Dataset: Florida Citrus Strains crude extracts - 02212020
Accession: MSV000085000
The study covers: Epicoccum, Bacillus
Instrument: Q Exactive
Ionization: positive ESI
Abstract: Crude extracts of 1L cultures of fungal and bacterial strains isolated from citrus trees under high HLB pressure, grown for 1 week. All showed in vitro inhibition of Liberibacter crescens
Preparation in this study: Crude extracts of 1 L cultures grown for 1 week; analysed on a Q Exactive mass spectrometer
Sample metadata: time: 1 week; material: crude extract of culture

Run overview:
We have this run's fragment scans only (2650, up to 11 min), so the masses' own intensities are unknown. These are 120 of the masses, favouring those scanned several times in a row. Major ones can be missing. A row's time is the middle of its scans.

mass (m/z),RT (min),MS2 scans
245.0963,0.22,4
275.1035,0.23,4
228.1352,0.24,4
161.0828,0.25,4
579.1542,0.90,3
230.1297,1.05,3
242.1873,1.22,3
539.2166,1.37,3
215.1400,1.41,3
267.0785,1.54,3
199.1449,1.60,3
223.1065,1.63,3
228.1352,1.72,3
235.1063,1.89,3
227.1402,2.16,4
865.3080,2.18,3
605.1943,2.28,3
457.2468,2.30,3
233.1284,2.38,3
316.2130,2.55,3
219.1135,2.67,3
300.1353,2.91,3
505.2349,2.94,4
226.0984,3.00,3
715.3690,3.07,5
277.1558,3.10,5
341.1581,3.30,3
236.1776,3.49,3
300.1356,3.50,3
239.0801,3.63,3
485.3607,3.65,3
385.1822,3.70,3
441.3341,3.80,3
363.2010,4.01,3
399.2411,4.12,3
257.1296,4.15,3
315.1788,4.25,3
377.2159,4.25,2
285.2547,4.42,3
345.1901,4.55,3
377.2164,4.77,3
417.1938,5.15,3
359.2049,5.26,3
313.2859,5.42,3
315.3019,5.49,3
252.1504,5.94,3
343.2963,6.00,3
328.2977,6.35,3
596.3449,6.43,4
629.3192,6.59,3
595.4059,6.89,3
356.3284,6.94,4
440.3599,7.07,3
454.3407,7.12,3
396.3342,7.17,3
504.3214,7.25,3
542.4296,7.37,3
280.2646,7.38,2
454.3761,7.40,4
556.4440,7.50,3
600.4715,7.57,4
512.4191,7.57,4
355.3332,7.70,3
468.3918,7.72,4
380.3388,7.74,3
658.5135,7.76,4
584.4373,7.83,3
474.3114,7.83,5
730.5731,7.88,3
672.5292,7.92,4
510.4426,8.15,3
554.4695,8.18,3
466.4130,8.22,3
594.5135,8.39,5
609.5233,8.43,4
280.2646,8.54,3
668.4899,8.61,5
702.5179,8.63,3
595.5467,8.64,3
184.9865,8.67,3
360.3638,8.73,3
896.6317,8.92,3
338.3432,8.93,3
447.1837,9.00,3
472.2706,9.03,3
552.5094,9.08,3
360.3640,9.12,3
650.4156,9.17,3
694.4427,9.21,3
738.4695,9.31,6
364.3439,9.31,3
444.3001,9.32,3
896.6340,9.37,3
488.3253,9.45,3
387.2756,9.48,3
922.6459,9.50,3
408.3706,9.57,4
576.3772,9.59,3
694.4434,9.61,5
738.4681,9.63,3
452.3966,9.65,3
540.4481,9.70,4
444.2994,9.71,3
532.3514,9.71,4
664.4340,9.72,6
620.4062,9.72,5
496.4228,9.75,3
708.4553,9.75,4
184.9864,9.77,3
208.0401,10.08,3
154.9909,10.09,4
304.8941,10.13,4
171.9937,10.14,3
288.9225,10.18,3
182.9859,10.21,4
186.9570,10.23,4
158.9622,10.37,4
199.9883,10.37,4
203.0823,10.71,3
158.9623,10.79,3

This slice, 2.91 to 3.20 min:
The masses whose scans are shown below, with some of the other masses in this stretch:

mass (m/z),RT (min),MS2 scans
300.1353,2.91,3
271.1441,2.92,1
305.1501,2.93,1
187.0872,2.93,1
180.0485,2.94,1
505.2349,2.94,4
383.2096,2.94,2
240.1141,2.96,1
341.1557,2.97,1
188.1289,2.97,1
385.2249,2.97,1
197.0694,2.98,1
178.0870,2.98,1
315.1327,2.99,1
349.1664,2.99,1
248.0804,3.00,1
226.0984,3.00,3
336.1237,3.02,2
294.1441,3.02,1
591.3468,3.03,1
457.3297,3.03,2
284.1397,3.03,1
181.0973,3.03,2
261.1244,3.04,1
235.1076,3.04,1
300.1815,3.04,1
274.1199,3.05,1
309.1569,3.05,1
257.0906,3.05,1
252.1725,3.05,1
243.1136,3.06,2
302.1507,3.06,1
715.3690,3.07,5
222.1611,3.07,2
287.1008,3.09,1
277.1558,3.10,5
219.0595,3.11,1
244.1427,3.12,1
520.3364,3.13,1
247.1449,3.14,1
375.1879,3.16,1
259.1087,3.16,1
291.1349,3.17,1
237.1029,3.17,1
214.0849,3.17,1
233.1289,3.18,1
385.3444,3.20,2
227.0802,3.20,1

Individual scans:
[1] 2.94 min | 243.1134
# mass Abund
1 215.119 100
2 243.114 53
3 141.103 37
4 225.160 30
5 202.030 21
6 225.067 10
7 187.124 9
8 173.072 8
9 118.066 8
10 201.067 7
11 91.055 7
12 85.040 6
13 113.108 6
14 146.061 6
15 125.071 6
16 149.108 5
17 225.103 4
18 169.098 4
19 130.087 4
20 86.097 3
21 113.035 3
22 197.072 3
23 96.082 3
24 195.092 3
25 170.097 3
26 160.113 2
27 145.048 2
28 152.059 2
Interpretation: C14H15N2O2+; most likely C14H14N2O2 as [M+H]+. No structure assigned.
Annotated peaks: 85.040: C3H5N2O+ | 91.055: C7H7+ | 118.066: C8H8N+ | 125.071: C6H9N2O+ | 146.061: C9H8NO+ | 173.072: C10H9N2O+ | 187.124: C12H15N2+ | 201.067: C11H9N2O2+ | 215.119: C13H15N2O+ | 225.103: C14H13N2O+ | 243.114: C14H15N2O2+ (precursor)

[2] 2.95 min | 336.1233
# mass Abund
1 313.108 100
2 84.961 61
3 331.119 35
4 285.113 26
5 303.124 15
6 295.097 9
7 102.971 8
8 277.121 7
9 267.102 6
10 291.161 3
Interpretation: Probably not a sample metabolite as such: calcium adduct ion, CaC14H22N3O4+.

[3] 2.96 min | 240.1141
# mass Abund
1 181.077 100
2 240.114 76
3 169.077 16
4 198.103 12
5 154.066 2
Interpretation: C14H14N3O+; most likely C14H13N3O as [M+H]+. No structure assigned.
Annotated peaks: 169.077: C11H9N2+ | 181.077: C12H9N2+ | 198.103: C12H12N3+ | 240.114: C14H14N3O+ (precursor)
Candidates for C14H13N3O [M+H]+, with the chance of each: CC(=O)NCc1nccc2c1[nH]c1ccccc12 (in silico) (10%) | N-(4-quinoxalin-6-ylbut-3-ynyl)acetamide, CC(=O)NCCC#Cc1ccc2nccnc2c1 (5%) | N-(4-quinoxalin-2-ylbut-3-ynyl)acetamide, CC(=O)NCCC#Cc1cnc2ccccc2n1 (4%) | not listed (81%)

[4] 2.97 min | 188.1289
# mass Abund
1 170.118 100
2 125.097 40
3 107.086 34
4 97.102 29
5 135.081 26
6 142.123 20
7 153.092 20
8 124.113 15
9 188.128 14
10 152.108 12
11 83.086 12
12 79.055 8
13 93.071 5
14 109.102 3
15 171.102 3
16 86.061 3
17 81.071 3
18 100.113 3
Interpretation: The ion is C9H18NO3+. Class: Fatty Acyls.
Annotated peaks: 79.055: C6H7+ | 83.086: C6H11+ | 93.071: C7H9+ | 97.102: C7H13+ | 107.086: C8H11+ | 124.113: C8H14N+ | 125.097: C8H13O+ | 135.081: C9H11O+ | 142.123: C8H16NO+ | 152.108: C9H14NO+ | 153.092: C9H13O2+ | 170.118: C9H16NO2+ | 188.128: C9H18NO3+ (precursor)

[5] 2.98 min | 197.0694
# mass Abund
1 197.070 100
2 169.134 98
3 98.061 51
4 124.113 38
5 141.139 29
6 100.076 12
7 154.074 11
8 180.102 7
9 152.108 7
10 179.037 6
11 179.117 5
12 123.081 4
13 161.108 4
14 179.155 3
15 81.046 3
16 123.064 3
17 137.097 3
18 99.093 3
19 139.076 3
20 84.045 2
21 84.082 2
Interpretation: Fragments with one fitting formula: 100.076 C5H10NO+, 98.061 C5H8NO+. Formula: undetermined. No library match.

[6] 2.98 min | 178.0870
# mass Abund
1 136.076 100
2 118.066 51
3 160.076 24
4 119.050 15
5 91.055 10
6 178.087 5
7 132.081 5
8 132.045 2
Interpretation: The ion is C10H12NO2+.
Annotated peaks: 91.055: C7H7+ | 118.066: C8H8N+ | 119.050: C8H7O+ | 132.081: C9H10N+ | 136.076: C8H10NO+ | 160.076: C10H10NO+ | 178.087: C10H12NO2+ (precursor)

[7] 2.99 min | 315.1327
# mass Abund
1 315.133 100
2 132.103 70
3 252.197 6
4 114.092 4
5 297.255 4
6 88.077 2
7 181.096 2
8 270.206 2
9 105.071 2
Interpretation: Fragments with one fitting formula: 132.103 C6H14NO2+, 114.092 C6H12NO+. Formula: undetermined. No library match.

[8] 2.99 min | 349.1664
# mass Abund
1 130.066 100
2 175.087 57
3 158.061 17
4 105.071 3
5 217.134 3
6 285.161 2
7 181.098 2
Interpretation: Possibly a dimer of the ion at 175.087. Fragments with one fitting formula: 130.066 C9H8N+. Formula: undetermined. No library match.

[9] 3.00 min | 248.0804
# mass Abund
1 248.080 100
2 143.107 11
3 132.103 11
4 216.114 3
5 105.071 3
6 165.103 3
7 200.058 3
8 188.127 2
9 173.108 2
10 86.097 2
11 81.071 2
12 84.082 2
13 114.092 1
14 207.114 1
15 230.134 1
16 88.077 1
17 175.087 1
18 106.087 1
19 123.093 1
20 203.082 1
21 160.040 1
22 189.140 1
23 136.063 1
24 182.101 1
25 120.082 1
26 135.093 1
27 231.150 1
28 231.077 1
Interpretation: The ion is C13H11N3NaO+. This ion alone may not settle the call.

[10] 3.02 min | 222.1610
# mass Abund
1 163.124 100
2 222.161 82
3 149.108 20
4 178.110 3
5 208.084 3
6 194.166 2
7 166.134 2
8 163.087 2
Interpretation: C12H20N3O+; most likely C12H19N3O as [M+H]+. No structure assigned.
Annotated peaks: 149.108: C9H13N2+ | 163.124: C10H15N2+ | 222.161: C12H20N3O+ (precursor)

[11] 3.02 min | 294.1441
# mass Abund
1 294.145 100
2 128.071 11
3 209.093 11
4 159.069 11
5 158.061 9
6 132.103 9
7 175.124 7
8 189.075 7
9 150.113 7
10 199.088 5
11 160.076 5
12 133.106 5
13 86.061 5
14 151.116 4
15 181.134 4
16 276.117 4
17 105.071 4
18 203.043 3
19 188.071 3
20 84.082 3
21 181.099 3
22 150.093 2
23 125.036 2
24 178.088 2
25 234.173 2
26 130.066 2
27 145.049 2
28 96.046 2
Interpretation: Fragments with one fitting formula: 150.113 C6H16NO3+, 132.103 C6H14NO2+, 130.066 C9H8N+, 128.071 C6H10NO2+, 105.071 C8H9+, 86.061 C4H8NO+. Formula: undetermined. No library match.

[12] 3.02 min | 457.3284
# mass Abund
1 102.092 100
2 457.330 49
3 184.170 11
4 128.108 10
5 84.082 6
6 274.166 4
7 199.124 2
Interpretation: Tentative composition C24H45N2O6+.
Annotated peaks: 84.082: C5H10N+ | 102.092: C5H12NO+ | 128.108: C7H14NO+ | 184.170: C11H22NO+ | 457.330: C24H45N2O6+ (precursor)

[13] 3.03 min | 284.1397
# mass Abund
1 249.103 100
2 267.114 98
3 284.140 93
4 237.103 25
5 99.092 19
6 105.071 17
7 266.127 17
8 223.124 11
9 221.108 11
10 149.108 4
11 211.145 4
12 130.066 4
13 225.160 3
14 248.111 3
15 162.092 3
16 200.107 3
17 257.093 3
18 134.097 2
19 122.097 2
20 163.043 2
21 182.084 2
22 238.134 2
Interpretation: The ion is C16H18N3O2+.
Annotated peaks: 99.092: C5H11N2+ | 105.071: C8H9+ | 149.108: C9H13N2+ | 221.108: C15H13N2+ | 223.124: C15H15N2+ | 237.103: C15H13N2O+ | 249.103: C16H13N2O+ | 267.114: C16H15N2O2+ | 284.140: C16H18N3O2+ (precursor)

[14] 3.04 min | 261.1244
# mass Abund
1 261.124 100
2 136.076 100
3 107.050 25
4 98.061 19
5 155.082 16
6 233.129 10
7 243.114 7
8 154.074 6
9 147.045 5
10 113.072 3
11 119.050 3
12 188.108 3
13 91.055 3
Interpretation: [M+H]+ of C14H16N2O3. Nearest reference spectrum cyclo(tyrosyl-prolyl), O=C1NC(Cc2ccc(O)cc2)C(=O)N2CCCC12; the fit is partial, so an isomer is as likely.
Annotated peaks: 98.061: C5H8NO+ | 107.050: C7H7O+ | 113.072: C5H9N2O+ | 119.050: C8H7O+ | 136.076: C8H10NO+ | 147.045: C9H7O2+ | 155.082: C7H11N2O2+ | 188.108: C12H14NO+ | 233.129: C13H17N2O2+ | 261.124: C14H17N2O3+ (precursor)

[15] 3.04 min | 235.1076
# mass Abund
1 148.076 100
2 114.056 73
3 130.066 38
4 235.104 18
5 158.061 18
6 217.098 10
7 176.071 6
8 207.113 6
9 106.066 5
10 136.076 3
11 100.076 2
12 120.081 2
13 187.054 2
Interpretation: [M+H]+ of C12H14N2O3; best candidate, uncertain: N-[3-(2-formamidophenyl)-3-oxopropyl]acetamide, CC(=O)NCCC(=O)c1ccccc1NC=O.
Annotated peaks: 106.066: C7H8N+ | 114.056: C5H8NO2+ | 130.066: C9H8N+ | 148.076: C9H10NO+ | 158.061: C10H8NO+ | 176.071: C10H10NO2+ | 207.113: C11H15N2O2+ | 217.098: C12H13N2O2+
Candidates for C12H14N2O3 [M+H]+, with the chance of each: N-[3-(2-formamidophenyl)-3-oxopropyl]acetamide, CC(=O)NCCC(=O)c1ccccc1NC=O (64%) | not listed (36%)

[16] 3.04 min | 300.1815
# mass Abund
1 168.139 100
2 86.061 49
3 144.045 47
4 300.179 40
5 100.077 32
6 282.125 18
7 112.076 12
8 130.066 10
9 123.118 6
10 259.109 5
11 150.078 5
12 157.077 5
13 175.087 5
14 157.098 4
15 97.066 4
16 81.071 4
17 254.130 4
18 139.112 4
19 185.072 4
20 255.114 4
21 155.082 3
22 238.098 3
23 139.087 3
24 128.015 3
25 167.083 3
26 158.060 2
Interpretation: The ion is C15H26NO5+.
Annotated peaks: 81.071: C6H9+ | 86.061: C4H8NO+ | 97.066: C6H9O+ | 100.077: C5H10NO+ | 112.076: C6H10NO+ | 123.118: C9H15+ | 130.066: C9H8N+ | 144.045: C9H6NO+ | 168.139: C10H18NO+ | 300.179: C15H26NO5+ (precursor)

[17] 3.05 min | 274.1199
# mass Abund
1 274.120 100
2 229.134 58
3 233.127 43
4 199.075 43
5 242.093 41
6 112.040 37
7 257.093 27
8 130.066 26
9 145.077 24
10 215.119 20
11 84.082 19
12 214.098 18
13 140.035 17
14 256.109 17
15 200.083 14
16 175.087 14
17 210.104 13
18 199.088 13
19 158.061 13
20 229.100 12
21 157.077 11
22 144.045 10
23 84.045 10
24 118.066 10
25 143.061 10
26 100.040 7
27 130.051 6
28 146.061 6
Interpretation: C14H16N3O3+; most likely C14H15N3O3 as [M+H]+. No structure assigned.
Annotated peaks: 84.045: C4H6NO+ | 84.082: C5H10N+ | 100.040: C4H6NO2+ | 112.040: C5H6NO2+ | 118.066: C8H8N+ | 130.051: C5H8NO3+ | 130.066: C9H8N+ | 140.035: C6H6NO3+ | 143.061: C9H7N2+ | 144.045: C9H6NO+ | 145.077: C9H9N2+ | 146.061: C9H8NO+ | 157.077: C10H9N2+ | 158.061: C10H8NO+ | 175.087: C10H11N2O+ | 199.075: C11H9N3O+• | 199.088: C12H11N2O+ | 200.083: C11H10N3O+ | 210.104: C13H12N3+ | 214.098: C12H12N3O+ | 215.119: C13H15N2O+ | 242.093: C13H12N3O2+ | 256.109: C14H14N3O2+ | 257.093: C14H13N2O3+ | 274.120: C14H16N3O3+ (precursor)

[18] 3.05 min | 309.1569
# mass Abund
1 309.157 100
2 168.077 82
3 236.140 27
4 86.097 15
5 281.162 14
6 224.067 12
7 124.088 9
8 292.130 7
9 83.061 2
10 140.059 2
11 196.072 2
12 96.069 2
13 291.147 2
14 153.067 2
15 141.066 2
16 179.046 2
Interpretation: C14H21N4O4+ fits the precursor's mass; [M+H]+ of C14H20N4O4. Structure not assigned.
Annotated peaks: 86.097: C5H12N+ | 124.088: C6H10N3+ | 168.077: C7H10N3O2+ | 224.067: C9H10N3O4+ | 236.140: C12H18N3O2+ | 281.162: C13H21N4O3+ | 292.130: C14H18N3O4+ | 309.157: C14H21N4O4+ (precursor)

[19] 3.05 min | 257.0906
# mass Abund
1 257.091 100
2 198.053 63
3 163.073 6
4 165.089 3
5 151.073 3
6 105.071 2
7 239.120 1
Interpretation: [M+Na]+ of C12H14N2O3; best candidate, uncertain: N-[3-(2-formamidophenyl)-3-oxopropyl]acetamide, CC(=O)NCCC(=O)c1ccccc1NC=O. Class: Organooxygen compounds. This ion alone may not settle the call.
Annotated peaks: 163.073: C8H12NaO2+ | 198.053: C10H9NNaO2+ | 257.091: C12H14N2NaO3+ (precursor)

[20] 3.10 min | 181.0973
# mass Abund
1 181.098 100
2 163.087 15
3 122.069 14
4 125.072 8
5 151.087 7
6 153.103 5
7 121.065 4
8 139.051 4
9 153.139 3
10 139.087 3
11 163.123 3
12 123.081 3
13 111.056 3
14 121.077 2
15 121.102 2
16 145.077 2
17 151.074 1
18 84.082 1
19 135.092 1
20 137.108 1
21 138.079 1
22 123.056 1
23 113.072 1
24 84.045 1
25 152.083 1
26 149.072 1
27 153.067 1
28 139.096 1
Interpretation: The ion is C9H13N2O2+.
Annotated peaks: 84.045: C4H6NO+ | 84.082: C5H10N+ | 111.056: C5H7N2O+ | 113.072: C5H9N2O+ | 121.065: C8H9O+ | 121.077: C7H9N2+ | 123.056: C6H7N2O+ | 123.081: C8H11O+ | 125.072: C6H9N2O+ | 135.092: C8H11N2+ | 137.108: C8H13N2+ | 139.051: C6H7N2O2+ | 139.087: C7H11N2O+ | 145.077: C9H9N2+ | 149.072: C8H9N2O+ | 151.087: C8H11N2O+ | 153.103: C8H13N2O+ | 163.087: C9H11N2O+ | 181.098: C9H13N2O2+ (precursor)

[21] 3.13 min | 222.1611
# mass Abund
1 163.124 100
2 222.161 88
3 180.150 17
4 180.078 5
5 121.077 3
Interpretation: C12H20N3O+; most likely C12H19N3O as [M+H]+. No structure assigned.
Annotated peaks: 163.124: C10H15N2+ | 180.150: C10H18N3+ | 222.161: C12H20N3O+ (precursor)

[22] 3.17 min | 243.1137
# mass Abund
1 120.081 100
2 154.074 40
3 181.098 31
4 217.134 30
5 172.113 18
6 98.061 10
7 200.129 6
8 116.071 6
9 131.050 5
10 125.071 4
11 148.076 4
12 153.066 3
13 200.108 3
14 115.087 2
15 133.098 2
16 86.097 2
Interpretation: The ion is C14H15N2O2+. Class: Carboxylic acids and derivatives.
Annotated peaks: 98.061: C5H8NO+ | 116.071: C5H10NO2+ | 120.081: C8H10N+ | 125.071: C6H9N2O+ | 131.050: C9H7O+ | 154.074: C7H10N2O2+• | 172.113: C12H14N+

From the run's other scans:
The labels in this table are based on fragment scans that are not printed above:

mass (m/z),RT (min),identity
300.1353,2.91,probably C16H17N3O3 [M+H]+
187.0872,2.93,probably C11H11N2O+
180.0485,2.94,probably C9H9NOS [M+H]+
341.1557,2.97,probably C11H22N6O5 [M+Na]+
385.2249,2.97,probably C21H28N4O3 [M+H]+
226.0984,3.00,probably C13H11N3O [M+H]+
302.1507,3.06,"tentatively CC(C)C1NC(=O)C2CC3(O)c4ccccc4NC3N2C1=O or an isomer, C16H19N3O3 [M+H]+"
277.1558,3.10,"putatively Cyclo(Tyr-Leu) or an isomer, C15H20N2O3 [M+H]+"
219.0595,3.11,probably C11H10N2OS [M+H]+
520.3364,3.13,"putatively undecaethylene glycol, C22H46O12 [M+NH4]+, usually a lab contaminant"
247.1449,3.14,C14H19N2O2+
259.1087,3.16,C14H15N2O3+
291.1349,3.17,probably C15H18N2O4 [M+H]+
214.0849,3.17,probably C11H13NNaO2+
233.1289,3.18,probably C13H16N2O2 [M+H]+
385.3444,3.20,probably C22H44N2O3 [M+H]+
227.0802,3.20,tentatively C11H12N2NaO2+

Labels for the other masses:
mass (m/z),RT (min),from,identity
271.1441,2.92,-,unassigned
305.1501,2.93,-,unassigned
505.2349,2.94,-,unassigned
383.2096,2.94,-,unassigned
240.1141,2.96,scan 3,probably C14H13N3O [M+H]+
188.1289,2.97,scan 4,C9H18NO3+
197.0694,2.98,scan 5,unassigned
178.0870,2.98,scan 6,C10H12NO2+
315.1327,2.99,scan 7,unassigned
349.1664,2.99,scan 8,unassigned
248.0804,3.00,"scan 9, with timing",probably [M+Na]+ of the molecule that gives 226.0984 (C13H11N3O)
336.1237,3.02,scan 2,probably a calcium adduct ion
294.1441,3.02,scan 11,unassigned
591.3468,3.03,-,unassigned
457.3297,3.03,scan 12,tentatively C24H45N2O6+
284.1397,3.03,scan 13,C16H18N3O2+
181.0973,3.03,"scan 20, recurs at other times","C9H13N2O2+ (perhaps background, or a peak's tail)"
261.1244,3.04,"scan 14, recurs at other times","tentatively cyclo(tyrosyl-prolyl) or an isomer, C14H16N2O3 [M+H]+ (perhaps background, or a peak's tail)"
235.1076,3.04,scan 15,"tentatively N-[3-(2-formamidophenyl)-3-oxopropyl]acetamide, C12H14N2O3 [M+H]+"
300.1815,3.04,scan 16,C15H26NO5+
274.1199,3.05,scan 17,probably C14H15N3O3 [M+H]+
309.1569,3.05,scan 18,probably C14H20N4O4 [M+H]+
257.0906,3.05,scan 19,"tentatively N-[3-(2-formamidophenyl)-3-oxopropyl]acetamide, C12H14N2O3 [M+Na]+"
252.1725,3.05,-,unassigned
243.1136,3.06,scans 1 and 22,probably C14H14N2O2 [M+H]+
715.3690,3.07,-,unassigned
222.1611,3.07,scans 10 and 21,probably C12H19N3O [M+H]+
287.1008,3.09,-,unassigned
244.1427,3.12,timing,probably [M+Na]+ of the molecule that gives 222.1611 (C12H19N3O)
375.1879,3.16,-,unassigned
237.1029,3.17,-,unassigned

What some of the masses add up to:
- At 3.00 min, 2 masses probably come from one molecule, C13H11N3O: 226.0984 [M+H]+ and 248.0804 [M+Na]+.
- At 3.07 min, 2 masses probably come from one molecule, C12H19N3O: 222.1611 [M+H]+ and 244.1427 [M+Na]+.